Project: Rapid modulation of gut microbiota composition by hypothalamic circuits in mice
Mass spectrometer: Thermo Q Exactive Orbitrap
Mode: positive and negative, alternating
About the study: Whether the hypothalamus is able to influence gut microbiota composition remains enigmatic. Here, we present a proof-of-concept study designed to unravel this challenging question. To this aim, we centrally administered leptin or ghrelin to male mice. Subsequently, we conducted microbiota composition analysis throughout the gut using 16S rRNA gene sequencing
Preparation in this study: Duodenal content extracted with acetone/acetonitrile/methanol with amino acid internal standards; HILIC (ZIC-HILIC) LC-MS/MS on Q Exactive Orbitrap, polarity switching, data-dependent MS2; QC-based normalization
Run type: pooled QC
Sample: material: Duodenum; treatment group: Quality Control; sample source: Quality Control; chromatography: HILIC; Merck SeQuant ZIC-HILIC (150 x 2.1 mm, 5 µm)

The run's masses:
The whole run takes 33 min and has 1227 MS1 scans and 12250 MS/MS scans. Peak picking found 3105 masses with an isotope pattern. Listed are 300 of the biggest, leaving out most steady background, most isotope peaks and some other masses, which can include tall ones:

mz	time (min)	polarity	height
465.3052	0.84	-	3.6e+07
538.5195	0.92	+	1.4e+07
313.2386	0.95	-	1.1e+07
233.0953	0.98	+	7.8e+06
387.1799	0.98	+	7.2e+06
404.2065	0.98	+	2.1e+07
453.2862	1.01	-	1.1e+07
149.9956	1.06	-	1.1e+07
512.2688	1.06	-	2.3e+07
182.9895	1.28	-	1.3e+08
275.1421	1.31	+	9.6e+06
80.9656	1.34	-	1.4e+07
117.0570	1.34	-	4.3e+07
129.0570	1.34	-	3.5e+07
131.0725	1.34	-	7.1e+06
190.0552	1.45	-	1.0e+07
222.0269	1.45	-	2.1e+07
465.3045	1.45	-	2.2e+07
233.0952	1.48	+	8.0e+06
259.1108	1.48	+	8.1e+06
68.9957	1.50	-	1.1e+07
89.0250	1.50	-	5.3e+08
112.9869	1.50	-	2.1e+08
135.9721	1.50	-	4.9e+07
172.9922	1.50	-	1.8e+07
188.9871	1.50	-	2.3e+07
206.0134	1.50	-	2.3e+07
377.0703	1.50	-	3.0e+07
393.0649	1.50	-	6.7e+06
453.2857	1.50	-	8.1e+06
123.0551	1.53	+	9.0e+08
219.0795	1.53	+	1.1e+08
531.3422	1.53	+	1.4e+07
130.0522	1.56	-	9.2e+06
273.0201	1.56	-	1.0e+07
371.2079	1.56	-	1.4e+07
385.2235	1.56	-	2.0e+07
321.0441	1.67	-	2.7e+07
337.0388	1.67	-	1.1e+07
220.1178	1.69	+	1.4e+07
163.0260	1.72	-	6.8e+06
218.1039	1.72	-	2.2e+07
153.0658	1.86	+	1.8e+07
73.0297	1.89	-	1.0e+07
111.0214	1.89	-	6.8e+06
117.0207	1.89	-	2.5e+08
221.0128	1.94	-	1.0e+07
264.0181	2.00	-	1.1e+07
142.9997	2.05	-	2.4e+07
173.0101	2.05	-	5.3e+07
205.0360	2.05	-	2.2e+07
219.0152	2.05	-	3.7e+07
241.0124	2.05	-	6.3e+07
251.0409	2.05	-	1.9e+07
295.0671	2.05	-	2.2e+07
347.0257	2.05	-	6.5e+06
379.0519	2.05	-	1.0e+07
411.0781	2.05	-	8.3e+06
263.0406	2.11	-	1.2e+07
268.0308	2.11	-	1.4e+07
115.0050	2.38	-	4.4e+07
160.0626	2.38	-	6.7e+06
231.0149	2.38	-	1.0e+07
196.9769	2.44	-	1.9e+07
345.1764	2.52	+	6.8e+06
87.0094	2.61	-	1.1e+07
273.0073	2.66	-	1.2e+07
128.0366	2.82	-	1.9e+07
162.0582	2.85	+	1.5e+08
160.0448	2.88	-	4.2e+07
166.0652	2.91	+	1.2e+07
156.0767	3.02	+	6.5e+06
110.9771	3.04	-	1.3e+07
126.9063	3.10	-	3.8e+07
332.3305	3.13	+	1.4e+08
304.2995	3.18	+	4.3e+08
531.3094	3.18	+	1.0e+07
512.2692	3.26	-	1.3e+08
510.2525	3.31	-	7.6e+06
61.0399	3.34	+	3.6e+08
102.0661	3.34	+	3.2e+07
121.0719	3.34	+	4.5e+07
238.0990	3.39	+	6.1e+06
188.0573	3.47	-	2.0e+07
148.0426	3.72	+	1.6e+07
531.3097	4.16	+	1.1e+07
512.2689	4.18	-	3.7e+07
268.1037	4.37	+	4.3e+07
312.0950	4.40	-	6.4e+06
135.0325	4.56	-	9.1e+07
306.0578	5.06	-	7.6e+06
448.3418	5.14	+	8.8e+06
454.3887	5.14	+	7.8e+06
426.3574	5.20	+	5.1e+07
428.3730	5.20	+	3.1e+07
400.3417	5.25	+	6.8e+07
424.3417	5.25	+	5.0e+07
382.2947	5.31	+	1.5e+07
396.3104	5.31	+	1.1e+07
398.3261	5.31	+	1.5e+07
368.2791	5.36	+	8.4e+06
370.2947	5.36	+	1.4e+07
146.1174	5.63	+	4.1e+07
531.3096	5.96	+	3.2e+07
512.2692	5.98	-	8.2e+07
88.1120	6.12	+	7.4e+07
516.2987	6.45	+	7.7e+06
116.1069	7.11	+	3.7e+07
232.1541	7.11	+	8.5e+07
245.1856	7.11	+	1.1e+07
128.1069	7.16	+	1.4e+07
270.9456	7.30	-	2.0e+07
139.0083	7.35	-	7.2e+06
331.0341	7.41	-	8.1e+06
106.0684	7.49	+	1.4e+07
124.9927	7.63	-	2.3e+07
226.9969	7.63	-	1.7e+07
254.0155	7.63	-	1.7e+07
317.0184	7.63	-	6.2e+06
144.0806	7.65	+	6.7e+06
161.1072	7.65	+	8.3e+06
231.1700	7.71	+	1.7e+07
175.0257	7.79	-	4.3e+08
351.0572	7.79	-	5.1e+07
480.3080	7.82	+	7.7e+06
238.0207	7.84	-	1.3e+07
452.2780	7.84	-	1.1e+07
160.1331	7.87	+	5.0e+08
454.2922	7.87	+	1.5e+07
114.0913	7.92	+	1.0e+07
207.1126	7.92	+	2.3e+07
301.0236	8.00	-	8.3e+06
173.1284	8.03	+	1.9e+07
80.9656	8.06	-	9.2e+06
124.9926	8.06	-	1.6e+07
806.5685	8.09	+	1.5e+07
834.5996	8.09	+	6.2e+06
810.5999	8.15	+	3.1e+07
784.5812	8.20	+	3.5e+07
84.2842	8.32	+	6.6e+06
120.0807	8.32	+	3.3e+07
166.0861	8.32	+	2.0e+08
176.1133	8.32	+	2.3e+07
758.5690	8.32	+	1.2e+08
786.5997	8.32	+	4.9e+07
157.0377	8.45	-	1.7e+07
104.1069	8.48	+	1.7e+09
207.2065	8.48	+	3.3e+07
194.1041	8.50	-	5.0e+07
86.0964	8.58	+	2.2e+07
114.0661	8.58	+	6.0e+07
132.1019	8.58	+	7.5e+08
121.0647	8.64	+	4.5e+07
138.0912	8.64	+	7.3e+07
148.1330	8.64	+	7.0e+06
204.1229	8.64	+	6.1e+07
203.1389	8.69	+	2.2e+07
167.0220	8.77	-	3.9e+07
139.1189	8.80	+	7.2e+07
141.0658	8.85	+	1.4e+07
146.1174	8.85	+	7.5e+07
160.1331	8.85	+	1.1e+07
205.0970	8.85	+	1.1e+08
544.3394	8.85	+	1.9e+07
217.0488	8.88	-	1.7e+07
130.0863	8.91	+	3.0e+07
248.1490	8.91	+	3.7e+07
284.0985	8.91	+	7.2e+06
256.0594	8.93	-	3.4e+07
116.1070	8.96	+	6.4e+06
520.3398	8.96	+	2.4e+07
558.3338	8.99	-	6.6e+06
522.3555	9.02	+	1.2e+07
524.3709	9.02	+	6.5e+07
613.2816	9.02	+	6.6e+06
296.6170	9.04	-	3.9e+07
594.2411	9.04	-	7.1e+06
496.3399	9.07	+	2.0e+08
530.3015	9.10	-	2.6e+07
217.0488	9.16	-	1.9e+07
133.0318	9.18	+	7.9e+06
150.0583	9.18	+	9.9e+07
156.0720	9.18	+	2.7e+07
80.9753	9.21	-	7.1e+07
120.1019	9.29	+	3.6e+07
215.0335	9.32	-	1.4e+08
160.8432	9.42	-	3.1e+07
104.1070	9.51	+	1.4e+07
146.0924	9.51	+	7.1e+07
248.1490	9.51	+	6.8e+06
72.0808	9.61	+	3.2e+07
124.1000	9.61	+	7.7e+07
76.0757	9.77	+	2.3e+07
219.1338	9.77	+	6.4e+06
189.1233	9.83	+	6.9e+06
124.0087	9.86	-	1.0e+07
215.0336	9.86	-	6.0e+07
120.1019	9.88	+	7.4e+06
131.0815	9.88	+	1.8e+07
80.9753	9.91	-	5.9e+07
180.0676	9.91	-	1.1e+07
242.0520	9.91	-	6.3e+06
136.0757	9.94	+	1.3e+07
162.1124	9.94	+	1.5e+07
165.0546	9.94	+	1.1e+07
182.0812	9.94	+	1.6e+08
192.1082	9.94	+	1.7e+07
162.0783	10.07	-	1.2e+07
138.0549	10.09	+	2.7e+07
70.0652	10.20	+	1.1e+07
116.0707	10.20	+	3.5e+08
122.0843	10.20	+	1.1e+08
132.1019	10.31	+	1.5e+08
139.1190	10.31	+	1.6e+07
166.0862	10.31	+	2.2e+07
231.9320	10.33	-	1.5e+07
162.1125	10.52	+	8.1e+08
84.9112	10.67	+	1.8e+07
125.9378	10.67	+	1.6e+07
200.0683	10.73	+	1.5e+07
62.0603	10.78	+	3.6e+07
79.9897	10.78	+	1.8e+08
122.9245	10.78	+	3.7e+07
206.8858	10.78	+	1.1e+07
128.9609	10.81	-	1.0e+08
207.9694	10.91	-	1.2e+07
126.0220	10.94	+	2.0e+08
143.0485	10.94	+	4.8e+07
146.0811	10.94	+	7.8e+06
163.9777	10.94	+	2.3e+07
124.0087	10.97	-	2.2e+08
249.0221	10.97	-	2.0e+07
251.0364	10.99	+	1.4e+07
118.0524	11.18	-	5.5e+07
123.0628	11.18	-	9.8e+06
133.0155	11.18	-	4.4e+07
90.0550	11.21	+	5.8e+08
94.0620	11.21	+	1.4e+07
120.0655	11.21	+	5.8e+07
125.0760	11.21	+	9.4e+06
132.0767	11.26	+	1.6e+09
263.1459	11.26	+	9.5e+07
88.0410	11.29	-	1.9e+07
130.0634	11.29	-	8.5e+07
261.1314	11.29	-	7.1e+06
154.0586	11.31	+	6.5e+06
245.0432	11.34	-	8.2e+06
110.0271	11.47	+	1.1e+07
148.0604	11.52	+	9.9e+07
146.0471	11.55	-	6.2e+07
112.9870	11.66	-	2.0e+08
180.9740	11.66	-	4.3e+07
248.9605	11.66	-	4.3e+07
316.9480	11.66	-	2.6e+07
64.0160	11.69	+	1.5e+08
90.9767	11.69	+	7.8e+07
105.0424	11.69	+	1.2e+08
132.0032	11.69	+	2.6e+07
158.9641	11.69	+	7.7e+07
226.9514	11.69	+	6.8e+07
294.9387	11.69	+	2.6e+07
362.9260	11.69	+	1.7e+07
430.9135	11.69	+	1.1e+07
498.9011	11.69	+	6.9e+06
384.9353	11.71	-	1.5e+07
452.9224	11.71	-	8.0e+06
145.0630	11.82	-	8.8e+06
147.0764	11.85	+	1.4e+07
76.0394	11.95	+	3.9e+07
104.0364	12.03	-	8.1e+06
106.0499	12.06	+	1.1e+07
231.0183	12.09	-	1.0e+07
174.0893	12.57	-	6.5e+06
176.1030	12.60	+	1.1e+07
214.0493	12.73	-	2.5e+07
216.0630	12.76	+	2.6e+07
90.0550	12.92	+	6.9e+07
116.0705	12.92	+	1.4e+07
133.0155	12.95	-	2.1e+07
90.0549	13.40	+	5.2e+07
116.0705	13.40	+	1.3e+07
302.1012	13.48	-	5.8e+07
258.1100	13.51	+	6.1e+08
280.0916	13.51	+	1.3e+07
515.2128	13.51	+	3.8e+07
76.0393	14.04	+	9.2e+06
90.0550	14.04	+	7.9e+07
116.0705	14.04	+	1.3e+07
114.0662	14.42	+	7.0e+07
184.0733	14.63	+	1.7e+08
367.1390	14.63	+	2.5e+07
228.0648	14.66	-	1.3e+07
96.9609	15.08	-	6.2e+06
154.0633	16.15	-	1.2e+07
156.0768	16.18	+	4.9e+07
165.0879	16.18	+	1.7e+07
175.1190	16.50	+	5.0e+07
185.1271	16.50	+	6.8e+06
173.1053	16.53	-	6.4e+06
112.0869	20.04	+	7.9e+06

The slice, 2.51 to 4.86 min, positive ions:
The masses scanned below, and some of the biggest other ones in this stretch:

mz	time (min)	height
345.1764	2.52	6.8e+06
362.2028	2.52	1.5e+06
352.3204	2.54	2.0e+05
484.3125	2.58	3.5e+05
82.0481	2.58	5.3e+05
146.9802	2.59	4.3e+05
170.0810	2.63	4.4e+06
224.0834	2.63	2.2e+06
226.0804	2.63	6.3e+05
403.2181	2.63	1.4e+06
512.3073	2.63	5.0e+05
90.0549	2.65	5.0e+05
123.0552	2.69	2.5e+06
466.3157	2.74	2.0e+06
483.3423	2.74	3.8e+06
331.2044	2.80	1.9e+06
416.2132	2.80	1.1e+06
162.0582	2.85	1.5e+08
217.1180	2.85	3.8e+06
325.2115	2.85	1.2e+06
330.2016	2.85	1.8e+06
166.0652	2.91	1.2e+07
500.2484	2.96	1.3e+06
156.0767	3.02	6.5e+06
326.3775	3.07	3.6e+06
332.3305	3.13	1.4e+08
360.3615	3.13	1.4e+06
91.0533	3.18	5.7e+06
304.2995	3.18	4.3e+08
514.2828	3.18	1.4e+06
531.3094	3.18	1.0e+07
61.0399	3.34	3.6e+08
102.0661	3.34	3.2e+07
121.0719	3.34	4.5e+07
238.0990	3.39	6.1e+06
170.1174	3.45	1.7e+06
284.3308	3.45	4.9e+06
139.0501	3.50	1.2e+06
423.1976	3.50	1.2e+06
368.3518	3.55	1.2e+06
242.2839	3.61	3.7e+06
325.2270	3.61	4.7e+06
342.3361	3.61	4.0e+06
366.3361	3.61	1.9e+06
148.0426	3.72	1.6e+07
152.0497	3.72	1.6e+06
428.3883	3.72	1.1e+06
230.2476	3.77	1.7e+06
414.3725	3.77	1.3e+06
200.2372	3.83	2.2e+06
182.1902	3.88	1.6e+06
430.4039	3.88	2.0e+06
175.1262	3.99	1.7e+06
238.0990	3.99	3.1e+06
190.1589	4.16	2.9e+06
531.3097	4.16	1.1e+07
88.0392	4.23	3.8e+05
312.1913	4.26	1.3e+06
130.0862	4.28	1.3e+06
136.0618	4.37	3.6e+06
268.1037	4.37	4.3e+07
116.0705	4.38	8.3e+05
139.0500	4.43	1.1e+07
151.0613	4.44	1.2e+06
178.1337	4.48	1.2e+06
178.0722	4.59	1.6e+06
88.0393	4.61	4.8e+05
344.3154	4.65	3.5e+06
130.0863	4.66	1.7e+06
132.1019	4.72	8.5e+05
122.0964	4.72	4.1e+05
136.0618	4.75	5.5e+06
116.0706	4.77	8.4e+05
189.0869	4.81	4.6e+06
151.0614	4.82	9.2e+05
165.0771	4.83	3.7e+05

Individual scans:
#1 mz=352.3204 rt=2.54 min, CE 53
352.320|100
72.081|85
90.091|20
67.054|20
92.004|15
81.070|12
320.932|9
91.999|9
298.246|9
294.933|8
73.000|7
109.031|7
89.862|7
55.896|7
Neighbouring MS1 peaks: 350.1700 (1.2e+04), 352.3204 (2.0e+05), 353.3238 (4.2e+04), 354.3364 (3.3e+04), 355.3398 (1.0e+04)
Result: C22H42NO2+; most likely C22H41NO2 as [M+H]+. No structure assigned. Estimated probability 0.87. Class: Fatty Acyls. This scan alone may not settle the call.
Chance of each structure for C22H41NO2 [M+H]+:
- 2-(dimethylamino)ethyl (9Z,12Z)-octadeca-9,12-dienoate, CCCCCC=CCC=CCCCCCCCC(=O)OCCN(C)C, p=0.44
- CCCCCC=CCC=CCCCCCCCC(=O)OC(C)N(C)C (in silico), p=0.03
- something else, p=0.53
Peaks:
- 67.054 = C5H7+
- 72.081 = C4H10N+
- 81.070 = C6H9+
- 90.091 = C4H12NO+
- 352.320 = precursor

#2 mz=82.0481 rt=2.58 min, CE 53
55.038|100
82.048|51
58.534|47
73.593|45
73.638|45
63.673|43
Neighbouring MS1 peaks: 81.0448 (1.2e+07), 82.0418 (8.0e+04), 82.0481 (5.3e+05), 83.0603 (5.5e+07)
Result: Composition C4H5N2+; not identified further. What was isolated is the M+1 isotope of that ion.

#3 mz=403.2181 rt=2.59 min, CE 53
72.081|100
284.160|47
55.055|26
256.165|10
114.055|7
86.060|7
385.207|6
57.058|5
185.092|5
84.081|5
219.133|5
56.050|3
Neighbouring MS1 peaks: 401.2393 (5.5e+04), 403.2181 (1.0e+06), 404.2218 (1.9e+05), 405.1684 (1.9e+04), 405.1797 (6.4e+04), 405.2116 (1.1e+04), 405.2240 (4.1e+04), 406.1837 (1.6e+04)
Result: C17H31N4O7+; most likely C17H30N4O7 as [M+H]+. No structure assigned. Estimated probability 0.82. Class: Carboxylic acids and derivatives.
Peaks:
- 55.055 = C4H7+
- 72.081 = C4H10N+
- 84.081 = C5H10N+
- 86.060 = C4H8NO+
- 114.055 = C5H8NO2+
- 185.092 = C8H13N2O3+
- 219.133 = C9H19N2O4+
- 256.165 = C12H22N3O3+
- 284.160 = C13H22N3O4+

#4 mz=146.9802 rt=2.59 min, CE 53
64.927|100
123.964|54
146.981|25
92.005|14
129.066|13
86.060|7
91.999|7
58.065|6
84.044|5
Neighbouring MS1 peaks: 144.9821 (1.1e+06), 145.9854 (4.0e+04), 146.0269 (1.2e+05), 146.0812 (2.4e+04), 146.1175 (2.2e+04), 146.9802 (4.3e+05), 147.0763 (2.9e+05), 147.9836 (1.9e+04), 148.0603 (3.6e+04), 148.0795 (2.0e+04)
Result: Likely inorganic or metal-containing ion. Estimated probability 0.80.

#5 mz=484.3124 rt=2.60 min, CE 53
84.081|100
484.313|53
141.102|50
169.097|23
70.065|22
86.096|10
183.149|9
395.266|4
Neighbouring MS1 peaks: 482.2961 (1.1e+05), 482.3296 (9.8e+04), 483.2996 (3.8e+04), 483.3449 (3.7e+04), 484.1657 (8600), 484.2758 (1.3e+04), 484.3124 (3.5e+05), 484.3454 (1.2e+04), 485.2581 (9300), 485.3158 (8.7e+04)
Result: Ion formula probably C23H42N5O6+. This spectrum alone may not be enough to confirm it. Estimated probability 0.73.
Peaks:
- 70.065 = C4H8N+
- 84.081 = C5H10N+
- 86.096 = C5H12N+
- 141.102 = C7H13N2O+
- 169.097 = C8H13N2O2+
- 183.149 = C10H19N2O+
- 395.266 = C20H35N4O4+ (C3H7NO2 lost)
- 484.313 = precursor

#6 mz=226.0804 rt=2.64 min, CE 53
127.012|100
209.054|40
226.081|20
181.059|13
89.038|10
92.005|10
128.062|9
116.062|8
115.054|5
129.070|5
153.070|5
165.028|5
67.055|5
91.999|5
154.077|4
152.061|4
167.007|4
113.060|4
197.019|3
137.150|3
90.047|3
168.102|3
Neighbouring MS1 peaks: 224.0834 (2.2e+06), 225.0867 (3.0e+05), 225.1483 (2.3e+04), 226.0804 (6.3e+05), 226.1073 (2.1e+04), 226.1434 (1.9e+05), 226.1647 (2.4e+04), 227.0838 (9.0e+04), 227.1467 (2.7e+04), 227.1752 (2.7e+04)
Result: Composition C12H15ClNO+; not identified further. What was isolated is the M+2 isotope of that ion.

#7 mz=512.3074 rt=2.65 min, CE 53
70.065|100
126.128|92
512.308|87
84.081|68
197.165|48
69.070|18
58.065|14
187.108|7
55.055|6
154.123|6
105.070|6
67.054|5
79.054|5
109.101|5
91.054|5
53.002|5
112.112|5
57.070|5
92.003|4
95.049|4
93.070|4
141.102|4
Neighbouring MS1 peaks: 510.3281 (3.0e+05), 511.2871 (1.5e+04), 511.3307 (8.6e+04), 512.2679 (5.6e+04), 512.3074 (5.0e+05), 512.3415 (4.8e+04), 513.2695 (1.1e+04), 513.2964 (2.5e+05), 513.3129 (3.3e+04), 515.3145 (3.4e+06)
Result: Low-mass fragments fit 154.123 C9H16NO+, 126.128 C8H16N+, 109.101 C8H13+, 105.070 C8H9+, 84.081 C5H10N+, 79.054 C6H7+, 70.065 C4H8N+, 69.070 C5H9+, 67.054 C5H7+, 58.065 C3H8N+, 55.055 C4H7+. Often a marker: 84.081 (lysine or pipecolate immonium), 70.065 (proline immonium); isomers are possible.

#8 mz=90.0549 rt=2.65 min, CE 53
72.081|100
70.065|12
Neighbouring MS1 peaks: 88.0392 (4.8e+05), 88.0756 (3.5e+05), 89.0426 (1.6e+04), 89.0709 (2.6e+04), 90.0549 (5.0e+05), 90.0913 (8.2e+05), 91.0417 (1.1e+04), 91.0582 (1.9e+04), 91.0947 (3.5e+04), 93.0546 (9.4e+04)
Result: Composition C3H8NO2+; not identified further. Much of the strong signal is not assigned to this ion. The spectrum may be mixed.

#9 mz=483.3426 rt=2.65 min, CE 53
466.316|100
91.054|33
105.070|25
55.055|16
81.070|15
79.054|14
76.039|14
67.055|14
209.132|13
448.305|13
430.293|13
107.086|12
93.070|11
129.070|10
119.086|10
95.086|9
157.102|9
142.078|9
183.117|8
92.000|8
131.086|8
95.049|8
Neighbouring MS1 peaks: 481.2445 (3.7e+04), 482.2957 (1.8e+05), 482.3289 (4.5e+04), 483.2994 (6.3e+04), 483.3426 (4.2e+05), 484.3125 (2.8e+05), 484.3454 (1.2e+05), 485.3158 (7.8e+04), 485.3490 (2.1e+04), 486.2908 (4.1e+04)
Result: Likely glycocholic acid, CC(CCC(=O)NCC(=O)O)C1CCC2C3C(O)CC4CC(O)CCC4(C)C3CC(O)C12C or a close isomer (C26H43NO6, [M+NH4]+). Estimated probability 0.81. Class: Steroids and steroid derivatives.
Chance of each structure for C26H43NO6 [M+NH4]+:
- glycocholic acid, CC(CCC(=O)NCC(=O)O)C1CCC2C3C(O)CC4CC(O)CCC4(C)C3CC(O)C12C, p=0.16
- CC(CCC(=O)O)C1CCC2C3C(O)CC4CC(NCC(=O)O)CCC4(C)C3CC(O)C12C, p=0.15
- glycohyocholic acid, CC(CCC(=O)NCC(=O)O)C1CCC2C3C(O)C(O)C4CC(O)CCC4(C)C3CCC12C, p=0.03
- something else, p=0.66
Peaks:
- 55.055 = C4H7+
- 67.055 = C5H7+
- 76.039 = C2H6NO2+
- 79.054 = C6H7+
- 81.070 = C6H9+
- 91.054 = C7H7+
- 93.070 = C7H9+
- 95.049 = C6H7O+
- 95.086 = C7H11+
- 105.070 = C8H9+
- 107.086 = C8H11+
- 119.086 = C9H11+
- 129.070 = C10H9+
- 131.086 = C10H11+
- 157.102 = C12H13+
- 183.117 = C14H15+
- 209.132 = C16H17+
- 448.305 = C26H42NO5+ (H2O + NH3 lost)
- 466.316 = C26H44NO6+ (NH3 lost)

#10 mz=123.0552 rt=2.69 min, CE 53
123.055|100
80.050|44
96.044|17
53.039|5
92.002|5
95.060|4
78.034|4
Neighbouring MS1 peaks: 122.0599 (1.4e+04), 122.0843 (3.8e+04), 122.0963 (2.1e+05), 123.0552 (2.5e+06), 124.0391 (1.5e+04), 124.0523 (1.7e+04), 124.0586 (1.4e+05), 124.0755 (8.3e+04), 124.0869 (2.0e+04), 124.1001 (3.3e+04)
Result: Composition C6H7N2O+; not identified further. Estimated probability 1.00. Class: Pyridines and derivatives.
Peaks:
- 53.039 = C4H5+ (C2H2N2O lost)
- 78.034 = C5H4N+ (CH3NO lost)
- 80.050 = C5H6N+ (HNCO lost)
- 95.060 = C5H7N2+ (CO lost)
- 96.044 = C5H6NO+ (HCN lost)
- 123.055 = precursor

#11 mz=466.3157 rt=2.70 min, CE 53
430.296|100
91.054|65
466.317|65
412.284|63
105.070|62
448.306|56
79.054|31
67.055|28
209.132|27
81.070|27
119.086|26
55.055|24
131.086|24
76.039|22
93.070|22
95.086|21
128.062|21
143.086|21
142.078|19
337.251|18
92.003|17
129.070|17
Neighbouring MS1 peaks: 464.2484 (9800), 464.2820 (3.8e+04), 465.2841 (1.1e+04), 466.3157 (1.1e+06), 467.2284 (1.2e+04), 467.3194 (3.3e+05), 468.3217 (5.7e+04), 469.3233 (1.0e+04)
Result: Comes out with scan 9, and the two masses fit one molecule, C26H43NO6, as [M+NH4]+ there and [M+H]+ here. Tentative: glycocholic acid (C26H43NO6, [M+H]+), CC(CCC(=O)NCC(=O)O)C1CCC2C3C(O)CC4CC(O)CCC4(C)C3CC(O)C12C, or a close isomer. Compound class: Lipids and lipid-like molecules / Steroids and steroid derivatives.
Peaks:
- 55.055 = C4H7+
- 67.055 = C5H7+
- 76.039 = C2H6NO2+
- 79.054 = C6H7+
- 81.070 = C6H9+
- 91.054 = C7H7+
- 93.070 = C7H9+
- 95.086 = C7H11+
- 105.070 = C8H9+
- 119.086 = C9H11+
- 131.086 = C10H11+
- 143.086 = C11H11+
- 209.132 = C16H17+
- 412.284 = C26H38NO3+ (3 H2O lost)
- 430.296 = C26H40NO4+ (2 H2O lost)
- 448.306 = C26H42NO5+ (H2O lost)
- 466.317 = precursor

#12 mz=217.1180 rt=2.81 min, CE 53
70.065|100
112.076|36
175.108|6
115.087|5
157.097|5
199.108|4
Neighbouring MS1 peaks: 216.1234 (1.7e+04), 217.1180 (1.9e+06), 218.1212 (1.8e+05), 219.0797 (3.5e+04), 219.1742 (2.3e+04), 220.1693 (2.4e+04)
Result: 2,5-Bis(acetylamino)pentanoic acid, C9H16N2O4, [M+H]+, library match (level 2). SMILES CC(=O)NCCCC(NC(C)=O)C(=O)O No standard was run, so an isomer is possible. (Organic acids and derivatives > Carboxylic acids and derivatives).
Peaks:
- 70.065 = C4H8N+
- 112.076 = C6H10NO+
- 115.087 = C5H11N2O+
- 157.097 = C7H13N2O2+ (C2H4O2 lost)
- 175.108 = C7H15N2O3+ (C2H2O lost)
- 199.108 = C9H15N2O3+ (H2O lost)

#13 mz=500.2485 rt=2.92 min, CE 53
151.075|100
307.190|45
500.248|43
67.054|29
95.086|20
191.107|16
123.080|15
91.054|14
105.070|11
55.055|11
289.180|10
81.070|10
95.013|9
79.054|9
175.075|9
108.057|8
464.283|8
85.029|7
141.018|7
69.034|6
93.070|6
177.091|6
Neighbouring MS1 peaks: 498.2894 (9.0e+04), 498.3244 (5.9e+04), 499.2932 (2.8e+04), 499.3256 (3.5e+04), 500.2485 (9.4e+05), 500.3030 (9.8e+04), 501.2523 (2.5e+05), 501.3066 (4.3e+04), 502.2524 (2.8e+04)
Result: C24H38NO10+; most likely C24H34O10 as [M+NH4]+. No structure assigned. Estimated probability 0.97.
Peaks:
- 55.055 = C4H7+
- 67.054 = C5H7+
- 69.034 = C4H5O+
- 79.054 = C6H7+
- 81.070 = C6H9+
- 85.029 = C4H5O2+
- 91.054 = C7H7+
- 93.070 = C7H9+
- 95.013 = C5H3O2+
- 95.086 = C7H11+
- 105.070 = C8H9+
- 123.080 = C8H11O+
- 141.018 = C6H5O4+
- 151.075 = C9H11O2+
- 175.075 = C11H11O2+
- 177.091 = C11H13O2+
- 191.107 = C12H15O2+
- 289.180 = C18H25O3+
- 307.190 = C18H27O4+
- 500.248 = precursor

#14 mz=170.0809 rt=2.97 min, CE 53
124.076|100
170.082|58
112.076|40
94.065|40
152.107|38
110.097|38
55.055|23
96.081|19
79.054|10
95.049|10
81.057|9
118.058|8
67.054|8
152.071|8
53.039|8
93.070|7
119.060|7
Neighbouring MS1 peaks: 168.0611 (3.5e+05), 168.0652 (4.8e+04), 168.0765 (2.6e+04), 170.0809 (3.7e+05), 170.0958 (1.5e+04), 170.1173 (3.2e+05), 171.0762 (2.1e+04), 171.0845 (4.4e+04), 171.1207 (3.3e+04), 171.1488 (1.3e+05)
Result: Composition C8H12NO3+; not identified further. Estimated probability 0.96.
Peaks:
- 53.039 = C4H5+
- 55.055 = C4H7+
- 67.054 = C5H7+
- 79.054 = C6H7+ (C2H5NO3 lost)
- 93.070 = C7H9+ (CH3NO3 lost)
- 94.065 = C6H8N+ (C2H4O3 lost)
- 95.049 = C6H7O+ (C2H5NO2 lost)
- 96.081 = C6H10N+ (C2H2O3 lost)
- 112.076 = C6H10NO+ (C2H2O2 lost)
- 124.076 = C7H10NO+ (CH2O2 lost)
- 152.071 = C8H10NO2+ (H2O lost)
- 170.082 = precursor

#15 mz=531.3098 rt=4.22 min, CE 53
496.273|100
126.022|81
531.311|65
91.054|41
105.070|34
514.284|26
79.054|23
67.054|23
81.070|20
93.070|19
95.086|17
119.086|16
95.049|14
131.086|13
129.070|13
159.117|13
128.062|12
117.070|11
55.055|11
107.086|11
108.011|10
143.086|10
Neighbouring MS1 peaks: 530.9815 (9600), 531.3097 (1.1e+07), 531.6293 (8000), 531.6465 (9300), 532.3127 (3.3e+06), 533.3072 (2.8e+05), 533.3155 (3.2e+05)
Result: Ion formula probably C26H47N2O7S+. Another ion of the same compound would help confirm this. Estimated probability 0.57.
Peaks:
- 55.055 = C4H7+
- 67.054 = C5H7+
- 79.054 = C6H7+
- 81.070 = C6H9+
- 91.054 = C7H7+
- 93.070 = C7H9+
- 95.049 = C6H7O+
- 95.086 = C7H11+
- 105.070 = C8H9+
- 107.086 = C8H11+
- 108.011 = C2H6NO2S+
- 117.070 = C9H9+
- 119.086 = C9H11+
- 126.022 = C2H8NO3S+
- 128.062 = C10H8+•
- 129.070 = C10H9+
- 131.086 = C10H11+
- 143.086 = C11H11+
- 159.117 = C12H15+
- 496.273 = C26H42NO6S+ (H2O + NH3 lost)
- 514.284 = C26H44NO7S+ (NH3 lost)
- 531.311 = precursor

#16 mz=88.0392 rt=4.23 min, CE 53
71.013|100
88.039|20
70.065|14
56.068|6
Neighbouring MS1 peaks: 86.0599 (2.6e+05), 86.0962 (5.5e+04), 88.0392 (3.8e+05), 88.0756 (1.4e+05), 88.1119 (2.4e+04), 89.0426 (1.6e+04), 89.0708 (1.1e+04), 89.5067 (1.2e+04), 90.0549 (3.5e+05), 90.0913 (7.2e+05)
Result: Composition C3H6NO2+; not identified further. Estimated probability 1.00.
Peaks:
- 71.013 = C3H3O2+ (NH3 lost)
- 88.039 = precursor

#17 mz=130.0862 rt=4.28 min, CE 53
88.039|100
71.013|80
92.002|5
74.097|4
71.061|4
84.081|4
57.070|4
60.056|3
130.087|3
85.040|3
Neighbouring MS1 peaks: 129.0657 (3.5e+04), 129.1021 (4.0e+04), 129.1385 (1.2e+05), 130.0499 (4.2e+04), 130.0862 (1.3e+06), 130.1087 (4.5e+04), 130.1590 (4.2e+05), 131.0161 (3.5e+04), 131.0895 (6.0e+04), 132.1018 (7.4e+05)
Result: C6H12NO2+; most likely C6H11NO2 as [M+H]+. No structure assigned. Estimated probability 0.95.
Chance of each structure for C6H11NO2 [M+H]+:
- CC(C)NC(=O)C=CO (in silico), p=0.09
- 3-propoxyprop-2-enamide, CCCOC=CC(N)=O, p=0.03
- 3-hydroxy-N-propylprop-2-enamide, CCCNC(=O)C=CO, p=0.03
- something else, p=0.85
Peaks:
- 71.013 = C3H3O2+ (C3H9N lost)
- 74.097 = C4H12N+ (C2O2 lost)
- 88.039 = C3H6NO2+ (C3H6 lost)
- 130.087 = precursor

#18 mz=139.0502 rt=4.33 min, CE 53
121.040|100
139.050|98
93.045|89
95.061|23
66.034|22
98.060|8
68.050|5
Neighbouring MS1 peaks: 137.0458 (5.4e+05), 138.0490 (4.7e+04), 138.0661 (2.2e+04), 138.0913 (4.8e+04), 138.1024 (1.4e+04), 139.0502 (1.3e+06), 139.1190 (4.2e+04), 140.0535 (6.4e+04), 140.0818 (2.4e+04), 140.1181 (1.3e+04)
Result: Urocanic acid, C6H6N2O2, [M+H]+, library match (level 2). SMILES O=C(O)C=Cc1cnc[nH]1 Stereochemistry is not determined. (Organoheterocyclic compounds / Azoles).
Peaks:
- 66.034 = C4H4N+ (C2H3NO2 lost)
- 68.050 = C4H6N+ (C2HNO2 lost)
- 93.045 = C5H5N2+ (CH2O2 lost)
- 95.061 = C5H7N2+ (CO2 lost)
- 121.040 = C6H5N2O+ (H2O lost)
- 139.050 = precursor

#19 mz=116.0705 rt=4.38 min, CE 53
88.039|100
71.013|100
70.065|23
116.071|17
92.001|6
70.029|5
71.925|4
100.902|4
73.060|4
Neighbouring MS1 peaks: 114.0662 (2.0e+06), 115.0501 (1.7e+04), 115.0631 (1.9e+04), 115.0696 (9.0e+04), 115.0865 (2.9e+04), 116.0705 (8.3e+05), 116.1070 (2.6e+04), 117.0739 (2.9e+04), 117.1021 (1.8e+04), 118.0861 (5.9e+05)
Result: C5H10NO2+; most likely C5H9NO2 as [M+H]+. No structure assigned. Estimated probability 0.96.
Peaks:
- 70.029 = C3H4NO+ (C2H6O lost)
- 70.065 = C4H8N+ (CH2O2 lost)
- 71.013 = C3H3O2+ (C2H7N lost)
- 88.039 = C3H6NO2+ (C2H4 lost)
- 116.071 = precursor

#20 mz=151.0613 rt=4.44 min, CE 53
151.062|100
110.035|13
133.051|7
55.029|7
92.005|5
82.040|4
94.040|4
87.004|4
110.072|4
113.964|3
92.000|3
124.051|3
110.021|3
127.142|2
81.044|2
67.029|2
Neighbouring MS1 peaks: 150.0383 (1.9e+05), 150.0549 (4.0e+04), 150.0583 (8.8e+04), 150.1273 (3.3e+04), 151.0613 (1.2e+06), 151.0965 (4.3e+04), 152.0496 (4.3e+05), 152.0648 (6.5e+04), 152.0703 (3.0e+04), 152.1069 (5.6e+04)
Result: Composition C6H7N4O+; not identified further. Estimated probability 1.00. Class: Imidazopyrimidines.
Peaks:
- 55.029 = C2H3N2+ (C4H4N2O lost)
- 67.029 = C3H3N2+ (C3H4N2O lost)
- 81.044 = C4H5N2+ (C2H2N2O lost)
- 82.040 = C3H4N3+ (C3H3NO lost)
- 94.040 = C4H4N3+ (C2H3NO lost)
- 110.035 = C4H4N3O+ (C2H3N lost)
- 124.051 = C5H6N3O+ (HCN lost)
- 133.051 = C6H5N4+ (H2O lost)
- 151.062 = precursor

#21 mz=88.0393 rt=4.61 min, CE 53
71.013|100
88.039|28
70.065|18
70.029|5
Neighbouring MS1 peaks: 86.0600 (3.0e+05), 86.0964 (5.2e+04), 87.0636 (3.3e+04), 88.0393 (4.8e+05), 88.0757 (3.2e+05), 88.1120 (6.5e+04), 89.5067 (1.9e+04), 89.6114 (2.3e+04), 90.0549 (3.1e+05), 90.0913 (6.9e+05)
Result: Composition C3H6NO2+; not identified further. Estimated probability 1.00.
Peaks:
- 70.029 = C3H4NO+ (H2O lost)
- 71.013 = C3H3O2+ (NH3 lost)
- 88.039 = precursor

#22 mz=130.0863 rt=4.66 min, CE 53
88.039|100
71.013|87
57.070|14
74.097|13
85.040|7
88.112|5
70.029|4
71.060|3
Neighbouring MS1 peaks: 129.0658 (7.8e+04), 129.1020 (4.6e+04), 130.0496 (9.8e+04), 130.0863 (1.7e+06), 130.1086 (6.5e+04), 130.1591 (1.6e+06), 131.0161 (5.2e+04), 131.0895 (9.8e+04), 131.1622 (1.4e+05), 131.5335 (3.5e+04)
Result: C6H12NO2+; most likely C6H11NO2 as [M+H]+. No structure assigned. Estimated probability 0.95.
Chance of each structure for C6H11NO2 [M+H]+:
- CC(C)NC(=O)C=CO (in silico), p=0.09
- 3-propoxyprop-2-enamide, CCCOC=CC(N)=O, p=0.03
- 3-hydroxy-N-propylprop-2-enamide, CCCNC(=O)C=CO, p=0.03
- something else, p=0.85
Peaks:
- 57.070 = C4H9+ (C2H3NO2 lost)
- 71.013 = C3H3O2+ (C3H9N lost)
- 74.097 = C4H12N+ (C2O2 lost)
- 88.039 = C3H6NO2+ (C3H6 lost)

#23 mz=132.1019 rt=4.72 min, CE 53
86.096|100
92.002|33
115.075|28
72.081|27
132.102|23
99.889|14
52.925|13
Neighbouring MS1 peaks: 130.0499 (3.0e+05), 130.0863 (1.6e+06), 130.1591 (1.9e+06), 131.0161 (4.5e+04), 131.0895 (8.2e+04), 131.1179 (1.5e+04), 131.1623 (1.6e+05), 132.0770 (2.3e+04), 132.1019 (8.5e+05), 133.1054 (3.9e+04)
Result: C6H14NO2+; most likely C6H13NO2 as [M+H]+. No structure assigned. Estimated probability 0.94. Class: Carboxylic acids and derivatives.
Chance of each structure for C6H13NO2 [M+H]+:
- Isoleucine, CCC(C)C(N)C(=O)O, p=0.10
- Leucine, CC(C)CC(N)C(=O)O, p=0.03
- something else, p=0.87
Peaks:
- 72.081 = C4H10N+ (C2H4O2 lost)
- 86.096 = C5H12N+ (CH2O2 lost)
- 115.075 = C6H11O2+ (NH3 lost)
- 132.102 = precursor

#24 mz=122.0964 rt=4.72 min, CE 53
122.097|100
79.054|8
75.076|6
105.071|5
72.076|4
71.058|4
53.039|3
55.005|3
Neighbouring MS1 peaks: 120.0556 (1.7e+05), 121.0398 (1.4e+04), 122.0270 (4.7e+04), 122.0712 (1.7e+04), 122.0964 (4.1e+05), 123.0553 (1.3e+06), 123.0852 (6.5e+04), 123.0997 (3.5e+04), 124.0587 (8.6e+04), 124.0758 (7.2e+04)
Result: Composition C8H12N+; not identified further. Estimated probability 1.00.
Peaks:
- 53.039 = C4H5+ (C4H7N lost)
- 79.054 = C6H7+ (C2H5N lost)
- 105.071 = C8H9+ (NH3 lost)
- 122.097 = precursor

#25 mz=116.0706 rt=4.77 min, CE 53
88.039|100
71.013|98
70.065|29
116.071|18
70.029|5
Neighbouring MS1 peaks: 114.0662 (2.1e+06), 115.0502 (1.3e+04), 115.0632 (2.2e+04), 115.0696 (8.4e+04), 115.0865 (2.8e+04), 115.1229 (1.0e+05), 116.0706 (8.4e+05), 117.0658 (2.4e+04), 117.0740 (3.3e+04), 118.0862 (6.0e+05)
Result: C5H10NO2+; most likely C5H9NO2 as [M+H]+. No structure assigned. Estimated probability 0.97.
Peaks:
- 70.029 = C3H4NO+ (C2H6O lost)
- 70.065 = C4H8N+ (CH2O2 lost)
- 71.013 = C3H3O2+ (C2H7N lost)
- 88.039 = C3H6NO2+ (C2H4 lost)
- 116.071 = precursor

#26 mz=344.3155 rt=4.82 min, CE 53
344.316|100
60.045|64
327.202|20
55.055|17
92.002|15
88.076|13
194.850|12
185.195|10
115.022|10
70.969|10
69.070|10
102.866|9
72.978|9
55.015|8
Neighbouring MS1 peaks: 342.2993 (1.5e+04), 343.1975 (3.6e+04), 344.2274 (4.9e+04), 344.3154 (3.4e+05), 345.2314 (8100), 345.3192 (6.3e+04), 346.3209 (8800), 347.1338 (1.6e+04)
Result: Composition C20H42NO3+; not identified further. Estimated probability 0.92.
Peaks:
- 55.055 = C4H7+
- 60.045 = C2H6NO+
- 69.070 = C5H9+
- 88.076 = C4H10NO+
- 344.316 = precursor

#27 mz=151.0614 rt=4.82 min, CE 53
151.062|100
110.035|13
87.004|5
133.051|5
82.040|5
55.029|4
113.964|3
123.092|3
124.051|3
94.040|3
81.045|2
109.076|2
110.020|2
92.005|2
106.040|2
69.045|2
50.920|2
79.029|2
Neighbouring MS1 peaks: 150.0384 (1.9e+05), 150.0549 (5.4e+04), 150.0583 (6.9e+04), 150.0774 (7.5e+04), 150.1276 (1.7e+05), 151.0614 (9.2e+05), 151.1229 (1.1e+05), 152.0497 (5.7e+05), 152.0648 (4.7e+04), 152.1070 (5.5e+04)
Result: Composition C6H7N4O+; not identified further. Estimated probability 1.00. Class: Imidazopyrimidines.
Peaks:
- 55.029 = C2H3N2+ (C4H4N2O lost)
- 69.045 = C3H5N2+ (C3H2N2O lost)
- 79.029 = C4H3N2+ (C2H4N2O lost)
- 81.045 = C4H5N2+ (C2H2N2O lost)
- 82.040 = C3H4N3+ (C3H3NO lost)
- 94.040 = C4H4N3+ (C2H3NO lost)
- 106.040 = C5H4N3+ (CH3NO lost)
- 110.035 = C4H4N3O+ (C2H3N lost)
- 124.051 = C5H6N3O+ (HCN lost)
- 133.051 = C6H5N4+ (H2O lost)
- 151.062 = precursor

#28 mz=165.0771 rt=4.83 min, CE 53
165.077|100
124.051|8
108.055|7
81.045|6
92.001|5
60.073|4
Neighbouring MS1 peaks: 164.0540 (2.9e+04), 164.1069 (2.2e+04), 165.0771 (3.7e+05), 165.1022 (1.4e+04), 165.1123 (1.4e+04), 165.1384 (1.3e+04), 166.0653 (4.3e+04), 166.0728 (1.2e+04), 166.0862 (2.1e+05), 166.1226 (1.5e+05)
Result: Composition C7H9N4O+; not identified further. Estimated probability 0.97.
Peaks:
- 81.045 = C4H5N2+ (C3H4N2O lost)
- 92.001 = C4N2O+•
- 108.055 = C5H6N3+ (C2H3NO lost)
- 124.051 = C5H6N3O+ (C2H3N lost)
- 165.077 = precursor

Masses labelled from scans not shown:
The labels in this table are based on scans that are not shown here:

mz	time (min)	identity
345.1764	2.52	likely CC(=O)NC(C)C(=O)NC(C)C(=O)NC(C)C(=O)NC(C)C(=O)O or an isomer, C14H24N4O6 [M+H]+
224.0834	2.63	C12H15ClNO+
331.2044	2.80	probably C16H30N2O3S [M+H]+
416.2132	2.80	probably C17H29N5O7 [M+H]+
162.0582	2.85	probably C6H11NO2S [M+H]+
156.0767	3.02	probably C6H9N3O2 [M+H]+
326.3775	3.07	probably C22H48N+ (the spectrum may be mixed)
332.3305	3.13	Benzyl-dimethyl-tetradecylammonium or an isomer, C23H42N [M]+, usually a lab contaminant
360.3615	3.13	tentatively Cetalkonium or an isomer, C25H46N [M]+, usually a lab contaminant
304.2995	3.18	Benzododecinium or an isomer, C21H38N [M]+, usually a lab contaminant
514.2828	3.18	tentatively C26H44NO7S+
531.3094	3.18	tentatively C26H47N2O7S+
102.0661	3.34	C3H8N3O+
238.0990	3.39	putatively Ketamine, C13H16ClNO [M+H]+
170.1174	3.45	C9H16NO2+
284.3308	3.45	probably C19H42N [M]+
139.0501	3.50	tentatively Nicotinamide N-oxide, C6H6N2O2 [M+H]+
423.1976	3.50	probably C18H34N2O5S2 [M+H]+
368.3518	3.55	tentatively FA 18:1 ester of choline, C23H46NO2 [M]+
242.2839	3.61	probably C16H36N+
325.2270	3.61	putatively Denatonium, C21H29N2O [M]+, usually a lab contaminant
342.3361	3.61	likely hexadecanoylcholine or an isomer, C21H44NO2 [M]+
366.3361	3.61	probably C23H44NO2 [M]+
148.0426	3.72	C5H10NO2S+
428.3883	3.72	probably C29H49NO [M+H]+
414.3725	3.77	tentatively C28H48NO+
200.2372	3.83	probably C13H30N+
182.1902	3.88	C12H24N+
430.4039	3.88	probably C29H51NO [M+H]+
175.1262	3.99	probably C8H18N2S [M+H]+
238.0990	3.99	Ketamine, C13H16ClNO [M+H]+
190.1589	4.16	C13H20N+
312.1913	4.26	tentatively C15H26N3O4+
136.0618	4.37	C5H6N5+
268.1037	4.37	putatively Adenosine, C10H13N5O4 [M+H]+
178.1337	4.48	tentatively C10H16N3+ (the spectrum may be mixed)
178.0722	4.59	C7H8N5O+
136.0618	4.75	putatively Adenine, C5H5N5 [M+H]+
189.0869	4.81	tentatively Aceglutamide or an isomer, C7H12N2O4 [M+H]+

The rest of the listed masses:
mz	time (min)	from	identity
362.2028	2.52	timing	probably [M+NH4]+ of the molecule that gives 345.1764 (C14H24N4O6)
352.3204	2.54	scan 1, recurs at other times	probably C22H41NO2 [M+H]+ (perhaps background, or a peak's tail)
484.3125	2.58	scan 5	tentatively C23H42N5O6+
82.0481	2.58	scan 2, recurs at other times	perhaps an isotope peak of C4H5N2+ (perhaps background, or a peak's tail)
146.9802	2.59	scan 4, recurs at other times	probably an inorganic or metal-containing ion (perhaps background, or a peak's tail)
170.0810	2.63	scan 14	C8H12NO3+
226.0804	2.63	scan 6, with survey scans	probably an isotope peak of 224.0834
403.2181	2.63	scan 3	probably C17H30N4O7 [M+H]+
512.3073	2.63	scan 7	unknown
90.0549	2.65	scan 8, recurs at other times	probably C3H8NO2+ (the spectrum may be mixed) (perhaps background, or a peak's tail)
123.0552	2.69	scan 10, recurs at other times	C6H7N2O+ (perhaps background, or a peak's tail)
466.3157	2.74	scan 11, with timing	probably [M+H]+ of the molecule that gives 483.3423 (likely glycocholic acid or an isomer)
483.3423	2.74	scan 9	likely glycocholic acid or an isomer, C26H43NO6 [M+NH4]+
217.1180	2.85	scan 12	putatively 2,5-Bis(acetylamino)pentanoic acid, C9H16N2O4 [M+H]+
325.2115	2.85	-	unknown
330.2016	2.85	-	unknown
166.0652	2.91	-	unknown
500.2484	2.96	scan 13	probably C24H34O10 [M+NH4]+
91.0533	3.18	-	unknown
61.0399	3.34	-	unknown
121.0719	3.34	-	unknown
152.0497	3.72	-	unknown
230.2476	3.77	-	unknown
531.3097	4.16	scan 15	tentatively C26H47N2O7S+
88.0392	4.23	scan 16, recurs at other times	C3H6NO2+ (perhaps background, or a peak's tail)
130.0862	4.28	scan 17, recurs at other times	probably C6H11NO2 [M+H]+ (perhaps background, or a peak's tail)
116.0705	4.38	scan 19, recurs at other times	probably C5H9NO2 [M+H]+ (perhaps background, or a peak's tail)
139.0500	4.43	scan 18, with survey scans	probably an isotope peak of 137.0458, and not the ion that its scan alone suggests
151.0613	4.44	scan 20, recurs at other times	C6H7N4O+ (perhaps background, or a peak's tail)
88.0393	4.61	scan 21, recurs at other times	C3H6NO2+ (perhaps background, or a peak's tail)
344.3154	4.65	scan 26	C20H42NO3+
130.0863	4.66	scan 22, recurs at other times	probably C6H11NO2 [M+H]+ (perhaps background, or a peak's tail)
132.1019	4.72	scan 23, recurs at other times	probably C6H13NO2 [M+H]+ (perhaps background, or a peak's tail)
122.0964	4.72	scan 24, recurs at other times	C8H12N+ (perhaps background, or a peak's tail)
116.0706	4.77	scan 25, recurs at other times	probably C5H9NO2 [M+H]+ (perhaps background, or a peak's tail)
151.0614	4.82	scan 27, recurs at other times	C6H7N4O+ (perhaps background, or a peak's tail)
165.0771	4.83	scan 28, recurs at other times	C7H9N4O+ (perhaps background, or a peak's tail)

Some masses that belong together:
- At 2.52 min, 2 masses probably come from one molecule, likely CC(=O)NC(C)C(=O)NC(C)C(=O)NC(C)C(=O)NC(C)C(=O)O or an isomer (C14H24N4O6): 345.1764 [M+H]+ and 362.2028 [M+NH4]+.
- At 2.74 min, 2 masses probably come from one molecule, likely glycocholic acid or an isomer (C26H43NO6): 483.3423 [M+NH4]+ and 466.3157 [M+H]+.